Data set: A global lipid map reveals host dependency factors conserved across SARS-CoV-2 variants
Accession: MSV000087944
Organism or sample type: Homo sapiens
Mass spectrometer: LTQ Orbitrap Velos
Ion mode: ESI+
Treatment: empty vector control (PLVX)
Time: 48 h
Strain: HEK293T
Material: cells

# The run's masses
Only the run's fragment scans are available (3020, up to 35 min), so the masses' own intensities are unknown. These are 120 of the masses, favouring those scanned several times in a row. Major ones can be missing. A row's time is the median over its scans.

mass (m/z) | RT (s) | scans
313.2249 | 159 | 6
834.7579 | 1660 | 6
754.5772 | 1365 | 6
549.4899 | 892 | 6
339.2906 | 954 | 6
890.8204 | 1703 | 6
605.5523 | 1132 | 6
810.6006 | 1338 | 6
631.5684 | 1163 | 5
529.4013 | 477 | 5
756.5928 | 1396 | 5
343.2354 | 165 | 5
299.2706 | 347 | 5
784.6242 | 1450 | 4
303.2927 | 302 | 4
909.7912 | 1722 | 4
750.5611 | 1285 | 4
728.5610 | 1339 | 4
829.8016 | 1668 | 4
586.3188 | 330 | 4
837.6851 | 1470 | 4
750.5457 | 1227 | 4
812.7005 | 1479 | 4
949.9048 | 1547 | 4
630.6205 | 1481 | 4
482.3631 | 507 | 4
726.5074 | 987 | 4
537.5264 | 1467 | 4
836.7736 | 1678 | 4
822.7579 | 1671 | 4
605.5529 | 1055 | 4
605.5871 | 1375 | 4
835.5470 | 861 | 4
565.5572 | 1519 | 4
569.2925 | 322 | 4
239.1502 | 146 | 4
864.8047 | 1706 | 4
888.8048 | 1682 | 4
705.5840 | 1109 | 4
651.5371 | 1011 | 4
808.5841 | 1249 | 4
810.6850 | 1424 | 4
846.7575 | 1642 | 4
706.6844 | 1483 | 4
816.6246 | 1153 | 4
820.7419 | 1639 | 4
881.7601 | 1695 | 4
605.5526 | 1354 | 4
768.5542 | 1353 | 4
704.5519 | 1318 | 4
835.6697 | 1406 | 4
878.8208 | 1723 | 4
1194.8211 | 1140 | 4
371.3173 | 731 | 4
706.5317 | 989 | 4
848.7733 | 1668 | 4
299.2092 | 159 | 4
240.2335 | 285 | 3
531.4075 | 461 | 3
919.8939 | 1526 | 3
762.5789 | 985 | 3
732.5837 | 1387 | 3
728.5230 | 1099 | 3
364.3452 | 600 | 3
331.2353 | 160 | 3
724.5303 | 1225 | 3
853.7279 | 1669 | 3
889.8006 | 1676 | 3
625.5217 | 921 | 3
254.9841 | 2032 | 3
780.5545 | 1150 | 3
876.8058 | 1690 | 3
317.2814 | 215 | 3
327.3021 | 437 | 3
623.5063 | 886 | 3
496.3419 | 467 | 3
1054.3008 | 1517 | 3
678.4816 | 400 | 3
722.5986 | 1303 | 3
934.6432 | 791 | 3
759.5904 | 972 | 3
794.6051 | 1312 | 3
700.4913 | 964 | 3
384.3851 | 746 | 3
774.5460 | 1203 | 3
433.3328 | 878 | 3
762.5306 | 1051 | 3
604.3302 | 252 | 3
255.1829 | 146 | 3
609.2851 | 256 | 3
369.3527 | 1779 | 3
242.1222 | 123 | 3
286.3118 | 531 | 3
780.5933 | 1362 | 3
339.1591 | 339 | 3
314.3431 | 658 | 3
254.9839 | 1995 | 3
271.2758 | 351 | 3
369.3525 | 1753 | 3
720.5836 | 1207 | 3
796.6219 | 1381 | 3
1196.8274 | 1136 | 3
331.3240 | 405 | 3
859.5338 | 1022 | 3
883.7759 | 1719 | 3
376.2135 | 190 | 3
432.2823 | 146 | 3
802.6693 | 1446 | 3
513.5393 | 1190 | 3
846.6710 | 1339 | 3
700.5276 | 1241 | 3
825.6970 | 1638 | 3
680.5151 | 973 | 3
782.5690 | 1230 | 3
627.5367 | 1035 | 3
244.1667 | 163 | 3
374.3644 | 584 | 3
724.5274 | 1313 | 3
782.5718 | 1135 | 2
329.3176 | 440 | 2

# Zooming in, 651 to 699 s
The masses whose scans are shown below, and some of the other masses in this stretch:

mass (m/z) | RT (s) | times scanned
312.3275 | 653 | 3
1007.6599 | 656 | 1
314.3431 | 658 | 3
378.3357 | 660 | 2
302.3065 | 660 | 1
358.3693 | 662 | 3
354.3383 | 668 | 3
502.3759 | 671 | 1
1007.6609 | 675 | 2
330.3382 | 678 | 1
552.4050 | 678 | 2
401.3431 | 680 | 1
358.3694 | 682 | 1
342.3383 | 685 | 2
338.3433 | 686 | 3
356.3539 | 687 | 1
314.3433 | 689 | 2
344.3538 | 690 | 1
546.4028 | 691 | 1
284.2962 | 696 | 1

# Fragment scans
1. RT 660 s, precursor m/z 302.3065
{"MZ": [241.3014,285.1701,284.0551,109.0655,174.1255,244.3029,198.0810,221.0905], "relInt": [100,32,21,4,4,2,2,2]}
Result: The ion is C18H40NO2+. Some main peaks are unassigned, so the spectrum may be mixed.

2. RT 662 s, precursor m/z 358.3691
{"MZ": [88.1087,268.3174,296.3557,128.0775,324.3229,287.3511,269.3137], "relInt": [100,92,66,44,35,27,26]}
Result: Tentative composition C22H48NO2+.

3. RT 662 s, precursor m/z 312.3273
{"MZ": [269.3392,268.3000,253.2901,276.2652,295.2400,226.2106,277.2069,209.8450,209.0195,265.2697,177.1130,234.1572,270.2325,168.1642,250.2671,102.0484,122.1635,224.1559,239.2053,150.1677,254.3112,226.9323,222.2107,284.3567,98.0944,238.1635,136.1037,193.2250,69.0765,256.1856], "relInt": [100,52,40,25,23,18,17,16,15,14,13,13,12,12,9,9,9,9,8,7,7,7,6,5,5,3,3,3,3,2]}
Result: Tentative composition C20H42NO+. Some main peaks are unassigned, so the spectrum may be mixed.

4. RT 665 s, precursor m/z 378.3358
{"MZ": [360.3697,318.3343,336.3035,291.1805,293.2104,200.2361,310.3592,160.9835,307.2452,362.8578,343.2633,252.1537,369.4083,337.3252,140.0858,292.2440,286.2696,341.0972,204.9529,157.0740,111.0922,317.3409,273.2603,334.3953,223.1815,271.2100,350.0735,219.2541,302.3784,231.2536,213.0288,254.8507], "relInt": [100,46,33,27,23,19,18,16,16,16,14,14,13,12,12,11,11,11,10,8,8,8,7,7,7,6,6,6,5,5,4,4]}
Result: Tentative composition C22H45NNaO2+. Another ion of the same compound would help confirm this. Some main peaks are unassigned, so the spectrum may be mixed.

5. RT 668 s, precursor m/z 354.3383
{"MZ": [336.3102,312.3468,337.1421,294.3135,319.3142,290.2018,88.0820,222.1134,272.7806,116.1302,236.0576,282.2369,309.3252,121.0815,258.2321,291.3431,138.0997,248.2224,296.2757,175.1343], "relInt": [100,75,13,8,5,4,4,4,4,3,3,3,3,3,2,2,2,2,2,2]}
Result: Tentative composition C22H44NO2+. Some main peaks are unassigned, so the spectrum may be mixed.

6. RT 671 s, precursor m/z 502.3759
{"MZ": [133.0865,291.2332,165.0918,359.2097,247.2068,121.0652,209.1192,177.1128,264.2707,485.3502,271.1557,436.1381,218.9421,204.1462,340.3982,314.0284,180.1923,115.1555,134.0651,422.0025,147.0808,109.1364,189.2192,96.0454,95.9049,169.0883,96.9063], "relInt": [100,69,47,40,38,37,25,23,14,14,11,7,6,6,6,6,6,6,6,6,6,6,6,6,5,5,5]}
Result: Tentatively CCCCCCCCCc1ccc(OCCOCCOCCOCCOCCOCCO)cc1 or a related isomer (C27H48O7, [M+NH4]+). Confidence 0.51. Class: Benzene and substituted derivatives.
Assigned peaks:
m/z 121.0652 C8H9O+
m/z 147.0808 C10H11O+
m/z 165.0918 C10H13O2+
m/z 247.2068 C17H27O+
m/z 264.2707 C18H34N+
m/z 271.1557 C14H23O5+
m/z 485.3502 C27H49O7+ loss of NH3
Candidates for C27H48O7 [M+NH4]+, with the chance of each:
CCCCCCCCCc1ccc(OCCOCCOCCOCCOCCOCCO)cc1 (0.37)
CCCCCCC(C)(C)c1ccc(OCCOCCOCCOCCOCCOCCO)cc1 (0.29)
CCC(C)CCC(CC)c1ccc(OCCOCCOCCOCCOCCOCCO)cc1 (0.04)
none of these (0.30)

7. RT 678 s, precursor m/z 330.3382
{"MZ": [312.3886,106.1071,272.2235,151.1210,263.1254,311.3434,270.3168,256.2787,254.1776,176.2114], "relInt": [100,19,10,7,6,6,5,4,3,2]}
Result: Tentative composition C20H44NO2+. Some main peaks are unassigned, so the spectrum may be mixed.

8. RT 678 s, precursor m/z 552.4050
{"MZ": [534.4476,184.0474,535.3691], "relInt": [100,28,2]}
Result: Tentative composition C28H59NO7P+. A better scan would help confirm this. Some main peaks are unassigned, so the spectrum may be mixed.

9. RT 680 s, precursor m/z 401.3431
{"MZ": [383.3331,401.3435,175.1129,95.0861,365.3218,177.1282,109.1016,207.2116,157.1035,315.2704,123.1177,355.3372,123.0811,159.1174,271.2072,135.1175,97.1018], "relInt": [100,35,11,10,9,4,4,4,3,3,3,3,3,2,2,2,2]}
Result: The ion is C27H45O2+. Confidence 1.00. Class: Steroids and steroid derivatives.
Assigned peaks:
m/z 95.0861 C7H11+
m/z 175.1129 C12H15O+
m/z 365.3218 C27H41+ loss of 2 H2O
m/z 383.3331 C27H43O+ loss of H2O
m/z 401.3435 C27H45O2+ precursor

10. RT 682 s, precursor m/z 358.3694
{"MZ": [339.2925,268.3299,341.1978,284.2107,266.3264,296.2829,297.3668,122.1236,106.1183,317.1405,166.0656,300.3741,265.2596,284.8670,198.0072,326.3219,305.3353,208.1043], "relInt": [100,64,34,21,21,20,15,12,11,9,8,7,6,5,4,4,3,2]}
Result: Tentative composition C22H48NO2+.

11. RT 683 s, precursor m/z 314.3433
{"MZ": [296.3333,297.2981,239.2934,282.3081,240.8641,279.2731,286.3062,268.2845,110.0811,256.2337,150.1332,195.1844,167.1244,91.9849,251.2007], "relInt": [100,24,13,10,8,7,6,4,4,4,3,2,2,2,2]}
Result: Tentative composition C20H44NO+. Confidence 0.85.
Assigned peaks:
m/z 296.3333 C20H42N+ loss of H2O

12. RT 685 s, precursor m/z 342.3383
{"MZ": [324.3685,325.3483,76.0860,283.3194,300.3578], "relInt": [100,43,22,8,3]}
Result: Tentative composition C21H44NO2+. Some main peaks are unassigned, so the spectrum may be mixed.

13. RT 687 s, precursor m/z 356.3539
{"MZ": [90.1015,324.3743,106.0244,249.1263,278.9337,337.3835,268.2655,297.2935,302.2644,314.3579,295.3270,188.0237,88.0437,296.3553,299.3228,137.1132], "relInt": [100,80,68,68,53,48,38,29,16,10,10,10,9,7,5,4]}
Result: The ion is C22H46NO2+. Some main peaks are unassigned, so the spectrum may be mixed.

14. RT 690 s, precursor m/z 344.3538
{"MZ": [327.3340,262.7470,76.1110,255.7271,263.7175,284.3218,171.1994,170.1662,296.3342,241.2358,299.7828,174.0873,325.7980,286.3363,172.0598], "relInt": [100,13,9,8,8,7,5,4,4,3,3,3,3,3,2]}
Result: Tentative composition C21H46NO2+. Some main peaks are unassigned, so the spectrum may be mixed.

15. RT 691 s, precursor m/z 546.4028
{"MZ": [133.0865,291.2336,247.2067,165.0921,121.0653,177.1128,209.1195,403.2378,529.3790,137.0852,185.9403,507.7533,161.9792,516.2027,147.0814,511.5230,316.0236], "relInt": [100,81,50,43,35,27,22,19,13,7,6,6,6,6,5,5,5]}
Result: Tentatively CCCCCCCCCc1ccc(OCCOCCOCCOCCOCCOCCOCCO)cc1 or a related isomer (C29H52O8, [M+NH4]+). Confidence 0.51.
Assigned peaks:
m/z 121.0653 C8H9O+
m/z 147.0814 C10H11O+
m/z 165.0921 C10H13O2+
m/z 247.2067 C17H27O+
m/z 291.2336 C19H31O2+
Candidates for C29H52O8 [M+NH4]+, with the chance of each:
CCCCCCCCCc1ccc(OCCOCCOCCOCCOCCOCCOCCO)cc1 (0.21)
CCCCCCC(C)(C)c1ccc(OCCOCCOCCOCCOCCOCCOCCO)cc1 (0.17)
none of these (0.62)

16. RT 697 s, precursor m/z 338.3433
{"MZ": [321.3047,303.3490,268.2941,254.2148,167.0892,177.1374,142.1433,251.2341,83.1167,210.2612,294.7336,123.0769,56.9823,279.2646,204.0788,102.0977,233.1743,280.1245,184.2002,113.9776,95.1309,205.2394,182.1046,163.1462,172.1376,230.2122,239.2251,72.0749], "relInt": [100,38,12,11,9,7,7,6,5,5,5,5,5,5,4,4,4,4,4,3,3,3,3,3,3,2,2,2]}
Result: Tentative composition C22H44NO+.

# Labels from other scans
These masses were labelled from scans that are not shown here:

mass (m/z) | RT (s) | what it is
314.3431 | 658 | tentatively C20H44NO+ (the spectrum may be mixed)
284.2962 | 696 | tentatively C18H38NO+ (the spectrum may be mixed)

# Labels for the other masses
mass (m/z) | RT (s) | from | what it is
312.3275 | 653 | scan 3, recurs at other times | tentatively C20H42NO+ (the spectrum may be mixed) (perhaps background, or a peak's tail)
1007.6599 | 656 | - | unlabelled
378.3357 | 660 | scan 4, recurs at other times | tentatively C22H45NNaO2+ (the spectrum may be mixed) (perhaps background, or a peak's tail)
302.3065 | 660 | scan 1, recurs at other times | probably C18H40NO2+ (the spectrum may be mixed) (perhaps background, or a peak's tail)
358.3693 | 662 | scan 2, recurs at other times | tentatively C22H48NO2+ (perhaps background, or a peak's tail)
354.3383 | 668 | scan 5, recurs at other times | tentatively C22H44NO2+ (the spectrum may be mixed) (perhaps background, or a peak's tail)
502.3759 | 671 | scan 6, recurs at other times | tentatively CCCCCCCCCc1ccc(OCCOCCOCCOCCOCCOCCO)cc1 or an isomer, C27H48O7 [M+NH4]+, usually a lab contaminant (perhaps background, or a peak's tail)
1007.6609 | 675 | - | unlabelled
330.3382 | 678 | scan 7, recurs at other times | tentatively C20H44NO2+ (the spectrum may be mixed) (perhaps background, or a peak's tail)
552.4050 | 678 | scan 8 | tentatively C28H59NO7P+ (the spectrum may be mixed)
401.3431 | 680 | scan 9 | C27H45O2+
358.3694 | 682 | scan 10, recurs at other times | tentatively C22H48NO2+ (perhaps background, or a peak's tail)
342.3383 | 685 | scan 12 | tentatively C21H44NO2+ (the spectrum may be mixed)
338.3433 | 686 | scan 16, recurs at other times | tentatively C22H44NO+ (perhaps background, or a peak's tail)
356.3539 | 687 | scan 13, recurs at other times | probably C22H46NO2+ (the spectrum may be mixed) (perhaps background, or a peak's tail)
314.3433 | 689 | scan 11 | tentatively C20H44NO+
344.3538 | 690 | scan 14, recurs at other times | tentatively C21H46NO2+ (the spectrum may be mixed) (perhaps background, or a peak's tail)
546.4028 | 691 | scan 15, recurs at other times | tentatively CCCCCCCCCc1ccc(OCCOCCOCCOCCOCCOCCOCCO)cc1 or an isomer, C29H52O8 [M+NH4]+, usually a lab contaminant (perhaps background, or a peak's tail)